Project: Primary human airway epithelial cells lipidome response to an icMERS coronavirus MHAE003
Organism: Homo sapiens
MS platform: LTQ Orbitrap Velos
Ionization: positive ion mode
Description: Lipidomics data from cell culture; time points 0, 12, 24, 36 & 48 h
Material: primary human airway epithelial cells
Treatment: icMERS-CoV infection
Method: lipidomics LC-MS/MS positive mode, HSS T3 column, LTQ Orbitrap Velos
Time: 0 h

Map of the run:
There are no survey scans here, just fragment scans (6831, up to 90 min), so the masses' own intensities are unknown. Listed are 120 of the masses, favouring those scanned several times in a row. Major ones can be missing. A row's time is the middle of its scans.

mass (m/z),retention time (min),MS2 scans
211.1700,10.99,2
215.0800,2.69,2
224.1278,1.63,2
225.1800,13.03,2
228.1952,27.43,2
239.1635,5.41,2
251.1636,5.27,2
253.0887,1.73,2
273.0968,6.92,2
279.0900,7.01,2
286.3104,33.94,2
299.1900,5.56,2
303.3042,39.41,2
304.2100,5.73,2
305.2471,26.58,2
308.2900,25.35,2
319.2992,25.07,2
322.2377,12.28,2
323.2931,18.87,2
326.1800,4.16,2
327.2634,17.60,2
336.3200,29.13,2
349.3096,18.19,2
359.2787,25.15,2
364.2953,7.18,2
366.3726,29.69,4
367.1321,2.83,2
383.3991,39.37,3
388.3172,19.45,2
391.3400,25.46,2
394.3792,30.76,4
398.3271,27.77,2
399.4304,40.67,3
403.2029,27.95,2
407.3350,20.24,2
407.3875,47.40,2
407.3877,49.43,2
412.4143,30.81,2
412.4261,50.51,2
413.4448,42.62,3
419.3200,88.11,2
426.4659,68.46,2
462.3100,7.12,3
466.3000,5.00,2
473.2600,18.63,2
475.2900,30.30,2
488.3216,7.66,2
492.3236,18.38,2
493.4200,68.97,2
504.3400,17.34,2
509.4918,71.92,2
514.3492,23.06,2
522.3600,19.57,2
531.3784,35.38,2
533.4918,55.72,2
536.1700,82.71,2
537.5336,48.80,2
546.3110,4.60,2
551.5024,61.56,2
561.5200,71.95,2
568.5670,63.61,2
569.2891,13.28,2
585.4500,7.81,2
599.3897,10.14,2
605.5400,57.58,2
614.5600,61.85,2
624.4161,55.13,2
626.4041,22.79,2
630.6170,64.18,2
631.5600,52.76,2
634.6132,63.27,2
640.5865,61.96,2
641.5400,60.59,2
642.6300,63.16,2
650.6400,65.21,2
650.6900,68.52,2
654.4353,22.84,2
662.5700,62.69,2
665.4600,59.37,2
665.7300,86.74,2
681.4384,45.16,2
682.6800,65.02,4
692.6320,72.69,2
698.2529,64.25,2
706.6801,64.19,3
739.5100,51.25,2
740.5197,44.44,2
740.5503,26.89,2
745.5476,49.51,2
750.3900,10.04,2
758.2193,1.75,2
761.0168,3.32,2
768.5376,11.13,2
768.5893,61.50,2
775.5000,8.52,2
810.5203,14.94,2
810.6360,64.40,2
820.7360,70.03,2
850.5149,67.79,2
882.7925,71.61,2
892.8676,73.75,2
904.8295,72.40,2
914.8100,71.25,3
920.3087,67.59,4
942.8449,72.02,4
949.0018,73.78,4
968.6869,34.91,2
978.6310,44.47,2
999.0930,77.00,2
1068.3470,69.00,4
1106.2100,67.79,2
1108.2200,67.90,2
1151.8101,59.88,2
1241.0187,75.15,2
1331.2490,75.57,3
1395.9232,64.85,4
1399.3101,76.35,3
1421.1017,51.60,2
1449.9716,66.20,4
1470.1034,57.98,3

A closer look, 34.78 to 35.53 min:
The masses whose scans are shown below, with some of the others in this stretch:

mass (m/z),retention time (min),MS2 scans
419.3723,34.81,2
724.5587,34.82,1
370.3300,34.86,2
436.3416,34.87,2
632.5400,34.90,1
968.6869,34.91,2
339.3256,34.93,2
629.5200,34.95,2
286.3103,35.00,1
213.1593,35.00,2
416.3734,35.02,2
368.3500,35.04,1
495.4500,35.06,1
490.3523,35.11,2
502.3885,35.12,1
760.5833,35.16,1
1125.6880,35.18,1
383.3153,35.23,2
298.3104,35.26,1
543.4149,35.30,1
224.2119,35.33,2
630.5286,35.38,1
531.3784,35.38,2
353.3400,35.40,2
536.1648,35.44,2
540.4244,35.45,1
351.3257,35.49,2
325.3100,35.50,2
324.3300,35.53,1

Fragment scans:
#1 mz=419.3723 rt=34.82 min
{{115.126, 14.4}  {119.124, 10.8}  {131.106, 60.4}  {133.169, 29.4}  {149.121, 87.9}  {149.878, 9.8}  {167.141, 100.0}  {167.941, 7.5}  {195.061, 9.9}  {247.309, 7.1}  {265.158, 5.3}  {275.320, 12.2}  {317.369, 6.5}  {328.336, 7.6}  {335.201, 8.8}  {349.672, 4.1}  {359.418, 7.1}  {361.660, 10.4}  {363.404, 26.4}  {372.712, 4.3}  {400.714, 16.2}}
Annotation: Best ion formula, uncertain: C24H51O5+. A better scan would help confirm this. Much of the strong signal is not assigned to this ion.

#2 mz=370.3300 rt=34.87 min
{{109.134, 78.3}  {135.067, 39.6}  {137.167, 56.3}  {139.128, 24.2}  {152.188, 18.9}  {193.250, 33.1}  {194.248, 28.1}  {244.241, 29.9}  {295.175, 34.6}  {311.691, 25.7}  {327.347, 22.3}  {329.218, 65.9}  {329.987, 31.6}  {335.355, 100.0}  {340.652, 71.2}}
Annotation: The ion is C22H44NO3+. A better scan would help confirm this. Much of the strong signal is not assigned to this ion.

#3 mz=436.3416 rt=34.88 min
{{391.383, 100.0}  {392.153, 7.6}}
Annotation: Best ion formula, uncertain: C26H46NO4+. Much of the strong signal is not assigned to this ion.

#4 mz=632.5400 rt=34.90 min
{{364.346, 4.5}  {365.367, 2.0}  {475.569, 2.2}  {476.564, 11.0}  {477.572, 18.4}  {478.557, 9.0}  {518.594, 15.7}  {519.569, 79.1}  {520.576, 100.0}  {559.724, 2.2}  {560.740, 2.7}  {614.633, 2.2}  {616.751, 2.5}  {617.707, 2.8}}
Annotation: Likely inorganic or metal-containing ion.

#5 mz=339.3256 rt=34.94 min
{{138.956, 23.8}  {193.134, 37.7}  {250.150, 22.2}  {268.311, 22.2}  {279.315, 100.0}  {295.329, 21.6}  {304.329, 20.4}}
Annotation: Best ion formula, uncertain: C22H43O2+. Much of the strong signal is not assigned to this ion.

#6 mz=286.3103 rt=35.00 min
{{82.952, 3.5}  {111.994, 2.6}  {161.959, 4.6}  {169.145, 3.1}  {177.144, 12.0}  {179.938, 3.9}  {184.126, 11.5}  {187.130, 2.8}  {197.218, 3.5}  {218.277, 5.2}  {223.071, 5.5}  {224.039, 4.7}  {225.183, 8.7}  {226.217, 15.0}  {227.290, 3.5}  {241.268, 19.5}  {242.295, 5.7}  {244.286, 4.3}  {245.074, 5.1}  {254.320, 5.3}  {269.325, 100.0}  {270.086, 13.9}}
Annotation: Best ion formula, uncertain: C18H40NO+. A better scan would help confirm this. Much of the strong signal is not assigned to this ion.

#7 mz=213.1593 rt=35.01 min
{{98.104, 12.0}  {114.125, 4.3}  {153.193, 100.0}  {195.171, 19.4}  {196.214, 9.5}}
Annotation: Best ion formula, uncertain: C11H21N2O2+. Much of the strong signal is not assigned to this ion.

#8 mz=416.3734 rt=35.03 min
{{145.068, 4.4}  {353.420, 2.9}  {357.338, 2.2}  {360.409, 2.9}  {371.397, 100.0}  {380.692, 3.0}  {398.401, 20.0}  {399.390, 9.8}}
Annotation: Best ion formula, uncertain: C24H50NO4+. A better scan would help confirm this. Much of the strong signal is not assigned to this ion.

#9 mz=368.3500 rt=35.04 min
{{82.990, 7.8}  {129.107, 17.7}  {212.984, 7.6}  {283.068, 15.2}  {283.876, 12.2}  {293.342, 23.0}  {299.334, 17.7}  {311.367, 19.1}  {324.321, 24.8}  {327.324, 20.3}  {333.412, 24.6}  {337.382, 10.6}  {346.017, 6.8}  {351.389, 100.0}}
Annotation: Best ion formula, uncertain: C23H46NO2+. A better scan would help confirm this. Much of the strong signal is not assigned to this ion.

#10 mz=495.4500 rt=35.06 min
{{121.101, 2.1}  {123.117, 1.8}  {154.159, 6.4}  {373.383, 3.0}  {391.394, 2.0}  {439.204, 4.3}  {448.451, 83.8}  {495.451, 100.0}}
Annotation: Formula candidates: C30H59N2O3+, score 0.83. Top candidate: [M+H]+ of C30H58N2O3. Fragments with one fitting formula: 154.159 C10H20N+.

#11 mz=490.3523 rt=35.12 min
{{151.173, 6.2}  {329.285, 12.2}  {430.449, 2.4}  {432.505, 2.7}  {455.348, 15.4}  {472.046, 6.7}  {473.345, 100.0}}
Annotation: Best ion formula, uncertain: C29H48NO5+.

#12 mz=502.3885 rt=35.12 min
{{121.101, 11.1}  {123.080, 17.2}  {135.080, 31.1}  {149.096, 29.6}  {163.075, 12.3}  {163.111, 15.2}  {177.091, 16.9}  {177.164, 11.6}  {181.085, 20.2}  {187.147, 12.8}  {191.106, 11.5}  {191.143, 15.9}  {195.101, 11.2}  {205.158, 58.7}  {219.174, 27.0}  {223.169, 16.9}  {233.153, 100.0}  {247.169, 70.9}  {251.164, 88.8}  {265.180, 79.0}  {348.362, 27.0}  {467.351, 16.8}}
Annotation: Formula only (level 4): ion C31H52NO4+; adduct uncertain.
Peak formulas, by exact mass:
m/z 121.101 C9H13+
m/z 123.080 C8H11O+
m/z 135.080 C9H11O+
m/z 149.096 C10H13O+
m/z 163.075 C10H11O2+
m/z 163.111 C11H15O+
m/z 177.091 C11H13O2+
m/z 177.164 C13H21+
m/z 181.085 C10H13O3+
m/z 187.147 C14H19+
m/z 191.106 C12H15O2+
m/z 191.143 C13H19O+
m/z 195.101 C11H15O3+
m/z 205.158 C14H21O+
m/z 219.174 C15H23O+
m/z 223.169 C14H23O2+
m/z 233.153 C15H21O2+
m/z 247.169 C16H23O2+
m/z 251.164 C15H23O3+
m/z 265.180 C16H25O3+
m/z 348.362 C24H46N+ loss of C7H6O4
m/z 467.351 C31H47O3+ loss of H2O + NH3

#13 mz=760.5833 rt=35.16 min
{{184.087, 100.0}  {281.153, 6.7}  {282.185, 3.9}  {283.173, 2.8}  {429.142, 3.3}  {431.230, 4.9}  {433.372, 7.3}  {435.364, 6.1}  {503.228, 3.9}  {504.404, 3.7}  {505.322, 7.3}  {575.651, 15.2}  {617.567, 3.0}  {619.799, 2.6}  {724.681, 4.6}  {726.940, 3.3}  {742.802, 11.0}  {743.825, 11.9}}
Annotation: Best ion formula, uncertain: C42H83NO8P+.
Peak formulas, by exact mass:
m/z 281.153 C19H21O2+
m/z 575.651 C41H83+ loss of CNO8P

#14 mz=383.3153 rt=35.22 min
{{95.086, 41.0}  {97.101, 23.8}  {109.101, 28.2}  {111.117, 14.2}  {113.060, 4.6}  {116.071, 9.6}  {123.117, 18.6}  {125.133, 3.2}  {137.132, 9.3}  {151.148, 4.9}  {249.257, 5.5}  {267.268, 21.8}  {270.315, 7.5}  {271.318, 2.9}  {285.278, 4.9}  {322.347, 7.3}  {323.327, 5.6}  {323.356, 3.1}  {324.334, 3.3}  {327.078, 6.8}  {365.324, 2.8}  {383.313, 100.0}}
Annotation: Fragments with one fitting formula: 151.148 C11H19+, 137.132 C10H17+, 125.133 C9H17+, 123.117 C9H15+, 116.071 C5H10NO2+, 113.060 C6H9O2+, 111.117 C8H15+, 109.101 C8H13+, 97.101 C7H13+, 95.086 C7H11+.

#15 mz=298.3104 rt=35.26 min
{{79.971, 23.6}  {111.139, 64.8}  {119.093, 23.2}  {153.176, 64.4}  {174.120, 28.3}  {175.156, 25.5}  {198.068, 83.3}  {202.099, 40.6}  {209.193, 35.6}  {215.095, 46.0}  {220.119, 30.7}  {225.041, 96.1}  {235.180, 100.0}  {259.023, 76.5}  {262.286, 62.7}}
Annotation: Best ion formula, uncertain: C19H40NO+. Much of the strong signal is not assigned to this ion.

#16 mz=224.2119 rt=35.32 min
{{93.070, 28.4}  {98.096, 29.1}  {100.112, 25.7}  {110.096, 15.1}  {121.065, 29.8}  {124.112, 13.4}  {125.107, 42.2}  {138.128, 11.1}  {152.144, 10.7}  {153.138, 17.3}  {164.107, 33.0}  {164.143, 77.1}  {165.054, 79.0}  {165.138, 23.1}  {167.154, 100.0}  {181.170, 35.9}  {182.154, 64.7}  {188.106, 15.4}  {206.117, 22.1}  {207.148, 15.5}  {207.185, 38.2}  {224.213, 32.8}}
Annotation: C13H26N3+; most likely C13H25N3 as [M+H]+. No structure assigned. A better scan would help confirm this.
Peak formulas, by exact mass:
m/z 93.070 C7H9+ loss of C6H17N3
m/z 98.096 C6H12N+ loss of C7H14N2
m/z 100.112 C6H14N+ loss of C7H12N2
m/z 110.096 C7H12N+ loss of C6H14N2
m/z 124.112 C8H14N+ loss of C5H12N2
m/z 125.107 C7H13N2+ loss of C6H13N
m/z 138.128 C9H16N+ loss of C4H10N2
m/z 152.144 C10H18N+ loss of C3H8N2
m/z 153.138 C9H17N2+ loss of C4H9N
m/z 164.143 C11H18N+ loss of C2H8N2
m/z 165.138 C10H17N2+ loss of C3H9N
m/z 167.154 C10H19N2+ loss of C3H7N
m/z 181.170 C11H21N2+ loss of C2H5N
m/z 207.185 C13H23N2+ loss of NH3
m/z 224.213 C13H26N3+ (precursor)

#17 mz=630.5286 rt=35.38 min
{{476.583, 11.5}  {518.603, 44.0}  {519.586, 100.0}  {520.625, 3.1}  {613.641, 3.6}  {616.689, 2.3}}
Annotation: Likely inorganic or metal-containing ion. A better scan would help confirm this.

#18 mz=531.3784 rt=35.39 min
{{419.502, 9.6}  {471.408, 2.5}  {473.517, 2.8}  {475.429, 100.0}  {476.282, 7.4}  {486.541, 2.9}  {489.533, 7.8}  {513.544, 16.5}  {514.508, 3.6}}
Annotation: Best ion formula, uncertain: C31H51N2O5+. This ion alone may not settle the call. Much of the strong signal is not assigned to this ion.

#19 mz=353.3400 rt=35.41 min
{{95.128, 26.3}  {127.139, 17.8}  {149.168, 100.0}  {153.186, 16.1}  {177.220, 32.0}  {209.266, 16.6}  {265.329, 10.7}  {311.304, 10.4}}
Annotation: The ion is C23H45O2+. A better scan would help confirm this. Much of the strong signal is not assigned to this ion.

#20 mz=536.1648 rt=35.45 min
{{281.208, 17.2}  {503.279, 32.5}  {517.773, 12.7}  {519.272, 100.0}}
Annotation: Likely siloxane background ion. A better scan would help confirm this.

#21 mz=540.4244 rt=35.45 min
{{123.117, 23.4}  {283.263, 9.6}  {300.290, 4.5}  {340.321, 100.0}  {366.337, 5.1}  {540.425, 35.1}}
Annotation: The ion is C31H58NO6+.
Peak formulas, by exact mass:
m/z 123.117 C9H15+
m/z 283.263 C18H35O2+
m/z 300.290 C18H38NO2+
m/z 340.321 C21H42NO2+
m/z 366.337 C23H44NO2+ loss of C8H14O4
m/z 540.425 C31H58NO6+ (precursor)

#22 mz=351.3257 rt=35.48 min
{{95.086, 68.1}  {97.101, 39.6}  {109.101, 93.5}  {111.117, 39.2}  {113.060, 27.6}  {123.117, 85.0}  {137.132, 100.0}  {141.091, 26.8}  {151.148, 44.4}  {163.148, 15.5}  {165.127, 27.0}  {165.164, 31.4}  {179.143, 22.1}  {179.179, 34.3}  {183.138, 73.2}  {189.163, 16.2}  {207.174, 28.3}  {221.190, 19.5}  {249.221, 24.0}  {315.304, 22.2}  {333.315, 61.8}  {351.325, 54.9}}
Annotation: The ion is C23H43O2+.
Peak formulas, by exact mass:
m/z 95.086 C7H11+
m/z 97.101 C7H13+
m/z 109.101 C8H13+
m/z 111.117 C8H15+
m/z 113.060 C6H9O2+
m/z 123.117 C9H15+
m/z 137.132 C10H17+
m/z 141.091 C8H13O2+
m/z 151.148 C11H19+
m/z 163.148 C12H19+ loss of C11H24O2
m/z 165.127 C11H17O+ loss of C12H26O
m/z 165.164 C12H21+ loss of C11H22O2
m/z 179.143 C12H19O+ loss of C11H24O
m/z 179.179 C13H23+ loss of C10H20O2
m/z 183.138 C11H19O2+ loss of C12H24
m/z 189.163 C14H21+
m/z 207.174 C14H23O+ loss of C9H20O
m/z 221.190 C15H25O+ loss of C8H18O
m/z 249.221 C17H29O+ loss of C6H14O
m/z 315.304 C23H39+ loss of 2 H2O
m/z 333.315 C23H41O+ loss of H2O
m/z 351.325 C23H43O2+ (precursor)

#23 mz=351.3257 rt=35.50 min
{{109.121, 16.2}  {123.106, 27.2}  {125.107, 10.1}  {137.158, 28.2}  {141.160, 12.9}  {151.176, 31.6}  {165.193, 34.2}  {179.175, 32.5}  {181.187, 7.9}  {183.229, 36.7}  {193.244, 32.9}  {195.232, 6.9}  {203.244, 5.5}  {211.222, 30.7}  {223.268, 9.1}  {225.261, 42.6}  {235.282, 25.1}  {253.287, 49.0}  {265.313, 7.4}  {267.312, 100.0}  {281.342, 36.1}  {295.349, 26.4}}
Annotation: The ion is C23H43O2+. A better scan would help confirm this. Much of the strong signal is not assigned to this ion.

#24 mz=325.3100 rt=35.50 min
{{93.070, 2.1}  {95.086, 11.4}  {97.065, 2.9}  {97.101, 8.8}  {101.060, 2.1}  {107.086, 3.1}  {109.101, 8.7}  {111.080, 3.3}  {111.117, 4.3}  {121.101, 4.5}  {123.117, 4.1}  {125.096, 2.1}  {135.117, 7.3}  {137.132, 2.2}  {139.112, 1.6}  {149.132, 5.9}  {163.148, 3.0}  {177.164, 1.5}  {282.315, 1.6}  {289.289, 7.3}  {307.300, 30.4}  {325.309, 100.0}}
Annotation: C21H41O2+; most likely C21H40O2 as [M+H]+. No structure assigned. Class: Fatty Acyls.
Peak formulas, by exact mass:
m/z 93.070 C7H9+
m/z 95.086 C7H11+
m/z 97.065 C6H9O+
m/z 97.101 C7H13+
m/z 101.060 C5H9O2+
m/z 107.086 C8H11+
m/z 109.101 C8H13+
m/z 111.080 C7H11O+
m/z 111.117 C8H15+
m/z 121.101 C9H13+
m/z 123.117 C9H15+
m/z 125.096 C8H13O+
m/z 135.117 C10H15+
m/z 137.132 C10H17+ loss of C11H24O2
m/z 139.112 C9H15O+ loss of C12H26O
m/z 149.132 C11H17+
m/z 163.148 C12H19+
m/z 177.164 C13H21+
m/z 289.289 C21H37+ loss of 2 H2O
m/z 307.300 C21H39O+ loss of H2O
m/z 325.309 C21H41O2+ (precursor)

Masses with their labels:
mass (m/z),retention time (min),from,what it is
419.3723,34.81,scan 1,tentatively C24H51O5+ (the spectrum may be mixed)
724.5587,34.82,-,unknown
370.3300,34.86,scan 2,probably C22H44NO3+ (the spectrum may be mixed)
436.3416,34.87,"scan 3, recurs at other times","tentatively C26H46NO4+ (the spectrum may be mixed) (perhaps background, or a peak's tail)"
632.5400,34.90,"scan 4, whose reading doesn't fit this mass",unknown
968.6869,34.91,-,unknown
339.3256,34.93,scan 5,tentatively C22H43O2+ (the spectrum may be mixed)
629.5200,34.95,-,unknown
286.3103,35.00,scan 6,tentatively C18H40NO+ (the spectrum may be mixed)
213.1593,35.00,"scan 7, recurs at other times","tentatively C11H21N2O2+ (the spectrum may be mixed) (perhaps background, or a peak's tail)"
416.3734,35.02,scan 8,tentatively C24H50NO4+ (the spectrum may be mixed)
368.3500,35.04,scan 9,tentatively C23H46NO2+ (the spectrum may be mixed)
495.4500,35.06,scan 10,unknown
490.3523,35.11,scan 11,tentatively C29H48NO5+
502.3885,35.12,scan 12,C31H52NO4+
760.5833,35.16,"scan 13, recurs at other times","tentatively C42H83NO8P+ (perhaps background, or a peak's tail)"
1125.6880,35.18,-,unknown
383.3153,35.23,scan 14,unknown
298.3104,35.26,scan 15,tentatively C19H40NO+ (the spectrum may be mixed)
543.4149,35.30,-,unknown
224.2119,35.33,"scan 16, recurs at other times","probably C13H25N3 [M+H]+ (perhaps background, or a peak's tail)"
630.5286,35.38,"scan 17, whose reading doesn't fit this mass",unknown
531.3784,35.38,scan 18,tentatively C31H51N2O5+ (the spectrum may be mixed)
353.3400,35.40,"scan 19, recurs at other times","probably C23H45O2+ (the spectrum may be mixed) (perhaps background, or a peak's tail)"
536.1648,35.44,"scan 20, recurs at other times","probably a siloxane background ion (perhaps background, or a peak's tail)"
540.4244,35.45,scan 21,C31H58NO6+
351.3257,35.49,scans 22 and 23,C23H43O2+
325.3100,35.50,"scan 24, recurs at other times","probably C21H40O2 [M+H]+ (perhaps background, or a peak's tail)"
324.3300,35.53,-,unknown